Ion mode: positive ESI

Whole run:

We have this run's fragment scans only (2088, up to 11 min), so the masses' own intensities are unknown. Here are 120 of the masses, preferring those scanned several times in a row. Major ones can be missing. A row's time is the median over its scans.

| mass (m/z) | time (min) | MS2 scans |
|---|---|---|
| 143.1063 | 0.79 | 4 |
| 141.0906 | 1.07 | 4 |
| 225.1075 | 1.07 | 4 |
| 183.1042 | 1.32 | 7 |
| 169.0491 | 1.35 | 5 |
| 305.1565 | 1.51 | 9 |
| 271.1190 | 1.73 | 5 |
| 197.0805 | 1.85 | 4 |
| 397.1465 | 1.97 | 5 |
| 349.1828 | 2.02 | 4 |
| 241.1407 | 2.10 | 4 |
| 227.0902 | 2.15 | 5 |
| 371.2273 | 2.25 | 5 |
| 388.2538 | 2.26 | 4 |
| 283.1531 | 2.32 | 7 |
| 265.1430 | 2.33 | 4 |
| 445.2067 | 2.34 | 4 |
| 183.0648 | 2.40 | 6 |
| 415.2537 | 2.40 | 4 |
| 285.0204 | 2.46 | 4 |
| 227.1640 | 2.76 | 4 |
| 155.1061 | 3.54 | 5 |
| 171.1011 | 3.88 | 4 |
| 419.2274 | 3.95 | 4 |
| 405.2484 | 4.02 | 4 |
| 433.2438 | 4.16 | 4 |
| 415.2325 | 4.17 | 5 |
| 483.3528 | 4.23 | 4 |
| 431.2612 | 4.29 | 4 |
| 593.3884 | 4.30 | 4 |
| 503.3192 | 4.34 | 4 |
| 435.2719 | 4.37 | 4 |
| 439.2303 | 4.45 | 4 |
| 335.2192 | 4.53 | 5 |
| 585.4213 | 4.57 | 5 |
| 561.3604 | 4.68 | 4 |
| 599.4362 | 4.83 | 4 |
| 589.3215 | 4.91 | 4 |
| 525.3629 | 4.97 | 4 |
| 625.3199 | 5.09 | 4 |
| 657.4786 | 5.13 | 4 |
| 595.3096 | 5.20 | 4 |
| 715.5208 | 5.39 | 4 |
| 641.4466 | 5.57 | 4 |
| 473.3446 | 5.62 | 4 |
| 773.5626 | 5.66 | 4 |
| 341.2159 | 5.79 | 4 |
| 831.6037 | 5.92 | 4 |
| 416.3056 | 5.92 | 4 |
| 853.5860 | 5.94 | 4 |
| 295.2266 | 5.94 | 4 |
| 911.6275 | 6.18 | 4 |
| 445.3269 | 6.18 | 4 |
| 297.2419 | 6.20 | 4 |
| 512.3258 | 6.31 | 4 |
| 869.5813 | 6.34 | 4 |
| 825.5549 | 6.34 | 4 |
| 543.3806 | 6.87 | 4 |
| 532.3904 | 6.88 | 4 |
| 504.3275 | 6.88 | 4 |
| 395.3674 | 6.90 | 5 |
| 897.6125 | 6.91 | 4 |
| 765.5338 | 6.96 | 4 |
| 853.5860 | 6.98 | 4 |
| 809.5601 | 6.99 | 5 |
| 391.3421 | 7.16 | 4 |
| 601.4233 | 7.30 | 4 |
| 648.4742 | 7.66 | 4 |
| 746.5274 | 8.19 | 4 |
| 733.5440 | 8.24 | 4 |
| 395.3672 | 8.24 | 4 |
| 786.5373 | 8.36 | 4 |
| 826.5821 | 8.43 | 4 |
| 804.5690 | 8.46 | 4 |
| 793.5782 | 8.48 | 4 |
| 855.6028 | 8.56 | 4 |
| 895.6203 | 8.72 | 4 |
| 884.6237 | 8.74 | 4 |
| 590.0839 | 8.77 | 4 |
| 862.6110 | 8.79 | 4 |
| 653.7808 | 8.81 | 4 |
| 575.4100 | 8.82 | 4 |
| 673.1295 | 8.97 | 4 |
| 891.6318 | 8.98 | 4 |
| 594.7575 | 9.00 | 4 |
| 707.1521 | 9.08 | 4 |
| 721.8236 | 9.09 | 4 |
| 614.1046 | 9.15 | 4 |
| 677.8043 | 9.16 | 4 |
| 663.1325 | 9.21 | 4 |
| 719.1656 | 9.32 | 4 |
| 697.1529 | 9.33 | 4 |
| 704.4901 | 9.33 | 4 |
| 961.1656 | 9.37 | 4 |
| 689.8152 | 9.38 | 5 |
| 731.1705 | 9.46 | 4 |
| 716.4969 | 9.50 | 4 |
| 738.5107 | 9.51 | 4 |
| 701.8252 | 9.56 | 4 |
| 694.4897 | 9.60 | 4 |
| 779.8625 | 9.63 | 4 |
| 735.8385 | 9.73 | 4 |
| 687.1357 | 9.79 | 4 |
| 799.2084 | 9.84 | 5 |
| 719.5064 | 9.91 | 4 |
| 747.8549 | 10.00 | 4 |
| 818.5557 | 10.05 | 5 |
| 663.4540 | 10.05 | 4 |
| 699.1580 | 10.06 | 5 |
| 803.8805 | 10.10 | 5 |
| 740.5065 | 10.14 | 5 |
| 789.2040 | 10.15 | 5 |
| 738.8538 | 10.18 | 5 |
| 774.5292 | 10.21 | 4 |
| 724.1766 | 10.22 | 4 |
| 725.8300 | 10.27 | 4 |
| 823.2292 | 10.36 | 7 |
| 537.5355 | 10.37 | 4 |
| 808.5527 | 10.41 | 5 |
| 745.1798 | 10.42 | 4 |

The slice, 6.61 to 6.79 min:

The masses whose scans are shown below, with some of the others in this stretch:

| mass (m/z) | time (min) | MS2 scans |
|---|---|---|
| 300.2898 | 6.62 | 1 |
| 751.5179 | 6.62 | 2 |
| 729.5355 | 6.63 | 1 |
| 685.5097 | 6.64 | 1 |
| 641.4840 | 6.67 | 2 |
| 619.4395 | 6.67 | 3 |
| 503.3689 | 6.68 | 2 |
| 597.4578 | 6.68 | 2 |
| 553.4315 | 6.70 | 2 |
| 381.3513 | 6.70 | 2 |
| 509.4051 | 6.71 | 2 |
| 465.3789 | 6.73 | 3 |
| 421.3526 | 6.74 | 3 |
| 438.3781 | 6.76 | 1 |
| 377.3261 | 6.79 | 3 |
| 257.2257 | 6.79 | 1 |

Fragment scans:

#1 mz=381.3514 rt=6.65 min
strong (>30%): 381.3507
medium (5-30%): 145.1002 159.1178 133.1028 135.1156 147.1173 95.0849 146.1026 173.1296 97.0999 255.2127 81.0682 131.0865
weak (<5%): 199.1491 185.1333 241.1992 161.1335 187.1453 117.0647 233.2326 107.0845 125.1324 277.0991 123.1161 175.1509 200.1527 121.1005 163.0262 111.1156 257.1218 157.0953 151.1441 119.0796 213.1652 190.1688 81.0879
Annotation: The ion is C28H45+. A better scan would help confirm this.

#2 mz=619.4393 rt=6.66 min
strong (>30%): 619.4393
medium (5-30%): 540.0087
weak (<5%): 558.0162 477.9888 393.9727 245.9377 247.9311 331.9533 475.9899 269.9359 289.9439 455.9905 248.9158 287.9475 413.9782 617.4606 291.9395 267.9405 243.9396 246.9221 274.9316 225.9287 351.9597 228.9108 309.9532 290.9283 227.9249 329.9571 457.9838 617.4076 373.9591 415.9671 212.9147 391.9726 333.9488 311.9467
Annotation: The ion is C31H64NaO10+. Another ion of the same compound would help confirm this.

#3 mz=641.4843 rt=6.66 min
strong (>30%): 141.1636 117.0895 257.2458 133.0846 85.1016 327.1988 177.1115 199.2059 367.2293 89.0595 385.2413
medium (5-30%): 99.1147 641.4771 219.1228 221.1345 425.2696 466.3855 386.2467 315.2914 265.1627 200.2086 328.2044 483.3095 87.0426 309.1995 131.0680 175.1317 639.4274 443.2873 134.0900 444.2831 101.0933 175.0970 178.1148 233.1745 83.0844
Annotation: Ion formula probably C33H69O11+. A better scan would help confirm this.

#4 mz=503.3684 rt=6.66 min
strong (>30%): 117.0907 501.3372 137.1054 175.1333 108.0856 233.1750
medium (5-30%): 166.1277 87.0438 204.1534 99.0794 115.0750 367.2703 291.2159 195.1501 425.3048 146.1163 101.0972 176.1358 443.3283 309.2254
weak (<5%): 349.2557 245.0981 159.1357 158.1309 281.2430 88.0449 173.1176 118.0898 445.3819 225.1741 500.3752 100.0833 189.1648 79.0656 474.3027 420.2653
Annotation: Fragments with one fitting formula: 117.0907 C6H13O2+, 115.0750 C6H11O2+, 87.0438 C4H7O2+. No confident formula. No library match.

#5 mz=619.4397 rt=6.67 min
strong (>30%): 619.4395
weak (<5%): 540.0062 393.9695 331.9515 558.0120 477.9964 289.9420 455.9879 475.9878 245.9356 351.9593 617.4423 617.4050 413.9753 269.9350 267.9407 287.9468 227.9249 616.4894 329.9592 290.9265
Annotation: The ion is C31H64NaO10+. Another ion of the same compound would help confirm this.

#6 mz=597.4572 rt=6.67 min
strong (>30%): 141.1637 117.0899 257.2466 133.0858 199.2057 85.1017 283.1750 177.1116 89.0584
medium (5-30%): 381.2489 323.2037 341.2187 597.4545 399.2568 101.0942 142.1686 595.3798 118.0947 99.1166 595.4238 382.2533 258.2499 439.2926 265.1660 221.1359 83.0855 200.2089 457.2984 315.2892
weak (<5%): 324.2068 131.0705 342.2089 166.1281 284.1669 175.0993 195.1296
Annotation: Likely CCCCCCCCCCOCC(C)OCC(C)OCC(C)OCCOCCOCCOCCOCCOCCO or a close isomer (C31H64O10, [M+H]+).
Annotated peaks: m/z 83.0855 C6H11+; m/z 85.1017 C6H13+; m/z 99.1166 C7H15+; m/z 117.0899 C6H13O2+; m/z 131.0705 C6H11O3+; m/z 133.0858 C6H13O3+; m/z 141.1637 C10H21+; m/z 177.1116 C8H17O4+; m/z 199.2057 C13H27O+; m/z 257.2466 C16H33O2+; m/z 283.1750 C12H27O7+; m/z 315.2892 C19H39O3+; m/z 381.2489 C18H37O8+; m/z 399.2568 C18H39O9+ (loss of C13H26O); m/z 457.2984 C21H45O10+ (loss of C10H20); m/z 597.4545 C31H65O10+ (precursor)

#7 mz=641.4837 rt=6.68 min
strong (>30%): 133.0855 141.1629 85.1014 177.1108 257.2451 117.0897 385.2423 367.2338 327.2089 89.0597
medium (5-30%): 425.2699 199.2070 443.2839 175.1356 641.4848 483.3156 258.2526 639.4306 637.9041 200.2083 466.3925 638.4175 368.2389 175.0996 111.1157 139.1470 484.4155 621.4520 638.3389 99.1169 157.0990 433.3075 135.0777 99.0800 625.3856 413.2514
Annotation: Tentatively CCCCCCCCCCOCC(C)OCC(C)OCC(C)OCCOCCOCCOCCOCCOCCOCCO or a related isomer (C33H68O11, [M+H]+).

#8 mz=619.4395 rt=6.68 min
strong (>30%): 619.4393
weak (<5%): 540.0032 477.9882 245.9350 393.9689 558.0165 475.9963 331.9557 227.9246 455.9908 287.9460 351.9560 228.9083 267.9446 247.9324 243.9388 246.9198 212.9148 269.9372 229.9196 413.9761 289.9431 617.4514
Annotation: Appears at about the same time as scan 6, and the two masses fit one molecule, C31H64O10, as [M+H]+ there and [M+Na]+ here. The ion is then C31H64NaO10+.

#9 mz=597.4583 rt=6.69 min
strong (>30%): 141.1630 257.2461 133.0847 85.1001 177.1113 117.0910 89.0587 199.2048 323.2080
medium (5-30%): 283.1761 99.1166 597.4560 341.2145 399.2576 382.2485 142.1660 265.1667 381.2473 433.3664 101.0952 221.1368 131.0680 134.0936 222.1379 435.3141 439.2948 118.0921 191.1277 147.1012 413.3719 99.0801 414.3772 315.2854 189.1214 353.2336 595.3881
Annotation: Likely CCCCCCCCCCOCC(C)OCC(C)OCC(C)OCCOCCOCCOCCOCCOCCO or a close isomer (C31H64O10, [M+H]+). Likely class: Organooxygen compounds.
Annotated peaks: m/z 85.1001 C6H13+; m/z 89.0587 C4H9O2+; m/z 99.0801 C6H11O+; m/z 99.1166 C7H15+; m/z 101.0952 C6H13O+; m/z 117.0910 C6H13O2+; m/z 133.0847 C6H13O3+; m/z 141.1630 C10H21+; m/z 147.1012 C7H15O3+; m/z 177.1113 C8H17O4+; m/z 191.1277 C9H19O4+; m/z 199.2048 C13H27O+; m/z 257.2461 C16H33O2+; m/z 381.2473 C18H37O8+; m/z 399.2576 C18H39O9+ (loss of C13H26O); m/z 433.3664 C28H49O3+; m/z 597.4560 C31H65O10+ (precursor)

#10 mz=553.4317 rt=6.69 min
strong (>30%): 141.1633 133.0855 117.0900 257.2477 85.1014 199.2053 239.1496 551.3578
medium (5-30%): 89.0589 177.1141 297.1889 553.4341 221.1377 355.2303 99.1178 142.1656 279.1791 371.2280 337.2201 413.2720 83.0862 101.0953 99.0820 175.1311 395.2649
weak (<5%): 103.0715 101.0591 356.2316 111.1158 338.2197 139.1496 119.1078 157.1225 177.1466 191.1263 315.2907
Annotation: Ion C29H61O9+, likely [M+H]+ of C29H60O9; structure open. Likely class: Organooxygen compounds.
Possible structures for C29H60O9 [M+H]+ (probability): CCCCCCCCCCOCC(C)OCC(C)OCC(C)OCCOCCOCCOCCOCCO (in silico) (0.17); none of these (0.83)
Annotated peaks: m/z 83.0862 C6H11+; m/z 85.1014 C6H13+; m/z 89.0589 C4H9O2+; m/z 101.0591 C5H9O2+; m/z 101.0953 C6H13O+; m/z 111.1158 C8H15+; m/z 117.0900 C6H13O2+; m/z 133.0855 C6H13O3+; m/z 141.1633 C10H21+; m/z 199.2053 C13H27O+; m/z 221.1377 C10H21O5+; m/z 257.2477 C16H33O2+; m/z 279.1791 C13H27O6+; m/z 297.1889 C13H29O7+; m/z 337.2201 C16H33O7+; m/z 371.2280 C16H35O9+ (loss of C13H26); m/z 395.2649 C19H39O8+ (loss of C10H22O); m/z 413.2720 C19H41O9+ (loss of C10H20); m/z 553.4341 C29H61O9+ (precursor)

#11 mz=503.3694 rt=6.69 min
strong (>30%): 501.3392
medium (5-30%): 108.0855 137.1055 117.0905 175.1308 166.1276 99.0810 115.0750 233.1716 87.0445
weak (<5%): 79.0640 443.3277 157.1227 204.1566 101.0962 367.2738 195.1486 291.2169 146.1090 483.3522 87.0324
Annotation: Fragments with one fitting formula: 115.0750 C6H11O2+, 99.0810 C6H11O+, 87.0445 C4H7O2+. No confident formula. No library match.

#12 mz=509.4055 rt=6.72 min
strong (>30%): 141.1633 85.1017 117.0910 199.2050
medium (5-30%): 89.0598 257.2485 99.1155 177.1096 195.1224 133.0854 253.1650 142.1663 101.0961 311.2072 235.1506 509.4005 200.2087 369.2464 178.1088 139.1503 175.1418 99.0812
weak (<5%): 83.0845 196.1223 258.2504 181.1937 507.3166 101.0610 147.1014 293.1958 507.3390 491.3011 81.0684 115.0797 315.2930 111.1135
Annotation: Ion C27H57O8+, likely [M+H]+ of C27H56O8; structure open. Likely class: Organooxygen compounds.
Possible structures for C27H56O8 [M+H]+ (probability): CCCCCCCCCCOCC(C)OCC(C)OCC(C)OCCOCCOCCOCCO (in silico) (0.19); none of these (0.81)
Annotated peaks: m/z 83.0845 C6H11+; m/z 85.1017 C6H13+; m/z 99.0812 C6H11O+; m/z 101.0961 C6H13O+; m/z 117.0910 C6H13O2+; m/z 141.1633 C10H21+; m/z 195.1224 C8H19O5+; m/z 199.2050 C13H27O+; m/z 253.1650 C11H25O6+; m/z 311.2072 C14H31O7+ (loss of C13H26O); m/z 369.2464 C17H37O8+ (loss of C10H20); m/z 509.4005 C27H57O8+ (precursor)

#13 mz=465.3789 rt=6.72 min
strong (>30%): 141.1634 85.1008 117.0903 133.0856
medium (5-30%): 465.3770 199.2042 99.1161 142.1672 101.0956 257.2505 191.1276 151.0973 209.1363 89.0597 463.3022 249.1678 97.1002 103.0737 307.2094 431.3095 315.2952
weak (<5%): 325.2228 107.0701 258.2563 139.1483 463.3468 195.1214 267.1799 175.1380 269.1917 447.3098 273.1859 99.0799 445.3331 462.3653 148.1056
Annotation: Ion C25H53O7+, likely [M+H]+ of C25H52O7; structure open. Likely class: Organooxygen compounds.
Possible structures for C25H52O7 [M+H]+ (probability): CCCCCCCCCCOCC(C)OCC(C)OCC(C)OCCOCCOCCO (in silico) (0.14); none of these (0.86)
Annotated peaks: m/z 85.1008 C6H13+; m/z 97.1002 C7H13+; m/z 99.1161 C7H15+; m/z 101.0956 C6H13O+; m/z 107.0701 C4H11O3+; m/z 117.0903 C6H13O2+; m/z 139.1483 C10H19+; m/z 141.1634 C10H21+; m/z 191.1276 C9H19O4+; m/z 325.2228 C15H33O7+ (loss of C10H20); m/z 465.3770 C25H53O7+ (precursor)

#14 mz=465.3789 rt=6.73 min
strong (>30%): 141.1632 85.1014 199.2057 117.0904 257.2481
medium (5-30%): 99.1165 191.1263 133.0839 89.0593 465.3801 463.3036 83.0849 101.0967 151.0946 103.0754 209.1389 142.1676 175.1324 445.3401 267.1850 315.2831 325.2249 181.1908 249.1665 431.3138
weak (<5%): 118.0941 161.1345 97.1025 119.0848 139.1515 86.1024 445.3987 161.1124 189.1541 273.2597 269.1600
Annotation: Ion C25H53O7+, likely [M+H]+ of C25H52O7; structure open. Likely class: Organooxygen compounds.
Possible structures for C25H52O7 [M+H]+ (probability): CCCCCCCCCCOCC(C)OCC(C)OCC(C)OCCOCCOCCO (in silico) (0.14); none of these (0.86)
Annotated peaks: m/z 83.0849 C6H11+; m/z 85.1014 C6H13+; m/z 99.1165 C7H15+; m/z 101.0967 C6H13O+; m/z 103.0754 C5H11O2+; m/z 117.0904 C6H13O2+; m/z 119.0848 C9H11+; m/z 141.1632 C10H21+; m/z 175.1324 C9H19O3+; m/z 199.2057 C13H27O+; m/z 209.1389 C9H21O5+; m/z 257.2481 C16H33O2+; m/z 465.3801 C25H53O7+ (precursor)

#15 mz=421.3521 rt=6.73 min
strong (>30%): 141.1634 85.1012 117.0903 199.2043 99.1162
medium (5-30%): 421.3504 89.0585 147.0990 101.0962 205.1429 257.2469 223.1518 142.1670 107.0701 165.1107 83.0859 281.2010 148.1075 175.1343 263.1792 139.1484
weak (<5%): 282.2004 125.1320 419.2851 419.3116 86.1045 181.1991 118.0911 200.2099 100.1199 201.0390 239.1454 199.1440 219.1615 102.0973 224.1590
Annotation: Ion C23H49O6+, likely [M+H]+ of C23H48O6; structure open.
Possible structures for C23H48O6 [M+H]+ (probability): CCCCCCCCCCOCC(C)OCC(C)OCC(C)OCCOCCO (in silico) (0.10); none of these (0.90)
Annotated peaks: m/z 83.0859 C6H11+; m/z 85.1012 C6H13+; m/z 99.1162 C7H15+; m/z 101.0962 C6H13O+; m/z 107.0701 C4H11O3+; m/z 117.0903 C6H13O2+; m/z 125.1320 C9H17+; m/z 139.1484 C10H19+; m/z 141.1634 C10H21+; m/z 199.2043 C13H27O+; m/z 205.1429 C10H21O4+; m/z 257.2469 C16H33O2+ (loss of C7H16O4); m/z 421.3504 C23H49O6+ (precursor)

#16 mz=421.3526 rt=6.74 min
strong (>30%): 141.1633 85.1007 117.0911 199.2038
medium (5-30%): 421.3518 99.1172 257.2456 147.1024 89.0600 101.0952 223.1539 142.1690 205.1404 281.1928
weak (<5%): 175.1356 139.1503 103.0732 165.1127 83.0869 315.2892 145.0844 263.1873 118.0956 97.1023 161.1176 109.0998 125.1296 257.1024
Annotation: Ion C23H49O6+, likely [M+H]+ of C23H48O6; structure open.
Possible structures for C23H48O6 [M+H]+ (probability): CCCCCCCCCCOCC(C)OCC(C)OCC(C)OCCOCCO (in silico) (0.10); none of these (0.90)
Annotated peaks: m/z 85.1007 C6H13+; m/z 99.1172 C7H15+; m/z 101.0952 C6H13O+; m/z 117.0911 C6H13O2+; m/z 141.1633 C10H21+; m/z 223.1539 C10H23O5+ (loss of C13H26O); m/z 421.3518 C23H49O6+ (precursor)

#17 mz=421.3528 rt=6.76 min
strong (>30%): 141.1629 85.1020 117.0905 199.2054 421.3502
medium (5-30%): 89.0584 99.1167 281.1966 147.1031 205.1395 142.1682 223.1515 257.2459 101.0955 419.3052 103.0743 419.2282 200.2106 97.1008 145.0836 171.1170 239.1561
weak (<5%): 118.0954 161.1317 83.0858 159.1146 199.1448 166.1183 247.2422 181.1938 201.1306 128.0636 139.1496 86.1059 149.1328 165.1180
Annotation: Ion C23H49O6+, likely [M+H]+ of C23H48O6; structure open. A better scan would help confirm this.
Annotated peaks: m/z 83.0858 C6H11+; m/z 85.1020 C6H13+; m/z 97.1008 C7H13+; m/z 99.1167 C7H15+; m/z 101.0955 C6H13O+; m/z 103.0743 C5H11O2+; m/z 117.0905 C6H13O2+; m/z 141.1629 C10H21+; m/z 161.1317 C12H17+; m/z 171.1170 C13H15+; m/z 199.2054 C13H27O+; m/z 257.2459 C16H33O2+ (loss of C7H16O4); m/z 281.1966 C13H29O6+ (loss of C10H20); m/z 421.3502 C23H49O6+ (precursor)

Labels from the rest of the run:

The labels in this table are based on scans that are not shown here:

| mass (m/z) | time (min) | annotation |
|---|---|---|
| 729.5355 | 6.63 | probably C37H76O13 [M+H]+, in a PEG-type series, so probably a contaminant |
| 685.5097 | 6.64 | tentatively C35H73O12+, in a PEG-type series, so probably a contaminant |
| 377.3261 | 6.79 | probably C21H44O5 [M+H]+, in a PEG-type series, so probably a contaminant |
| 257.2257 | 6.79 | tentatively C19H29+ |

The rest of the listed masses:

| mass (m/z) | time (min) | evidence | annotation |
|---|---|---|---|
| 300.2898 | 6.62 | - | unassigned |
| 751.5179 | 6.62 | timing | probably [M+Na]+ of the molecule that gives 729.5355 (C37H76O13), in a PEG-type series, so probably a contaminant |
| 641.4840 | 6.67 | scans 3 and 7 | tentatively CCCCCCCCCCOCC(C)OCC(C)OCC(C)OCCOCCOCCOCCOCCOCCOCCO or an isomer, C33H68O11 [M+H]+, usually a lab contaminant |
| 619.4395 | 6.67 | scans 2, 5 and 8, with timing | probably [M+Na]+ of the molecule that gives 597.4578 (C31H64O10), usually a lab contaminant |
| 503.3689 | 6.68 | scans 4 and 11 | unassigned |
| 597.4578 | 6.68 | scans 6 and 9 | likely CCCCCCCCCCOCC(C)OCC(C)OCC(C)OCCOCCOCCOCCOCCOCCO or an isomer, C31H64O10 [M+H]+, usually a lab contaminant |
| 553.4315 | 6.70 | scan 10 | probably C29H60O9 [M+H]+, in a PEG-type series, so probably a contaminant |
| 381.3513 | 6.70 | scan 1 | probably C28H45+ |
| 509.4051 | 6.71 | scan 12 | probably C27H56O8 [M+H]+, in a PEG-type series, so probably a contaminant |
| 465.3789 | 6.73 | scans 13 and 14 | probably C25H52O7 [M+H]+, in a PEG-type series, so probably a contaminant |
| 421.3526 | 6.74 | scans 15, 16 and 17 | probably C23H48O6 [M+H]+, in a PEG-type series, so probably a contaminant |
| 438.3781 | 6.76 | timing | probably [M+NH4]+ of the molecule that gives 421.3526 (C23H48O6), in a PEG-type series, so probably a contaminant |

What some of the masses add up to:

- At 6.63 min, 2 masses probably come from one molecule, C37H76O13, in a PEG-type series, so probably a contaminant: 729.5355 [M+H]+ and 751.5179 [M+Na]+.
- At 6.68 min, 2 masses probably come from one molecule, likely CCCCCCCCCCOCC(C)OCC(C)OCC(C)OCCOCCOCCOCCOCCOCCO or an isomer (C31H64O10), usually a lab contaminant: 597.4578 [M+H]+ and 619.4395 [M+Na]+.
- At 6.74 min, 2 masses probably come from one molecule, C23H48O6, in a PEG-type series, so probably a contaminant: 421.3526 [M+H]+ and 438.3781 [M+NH4]+.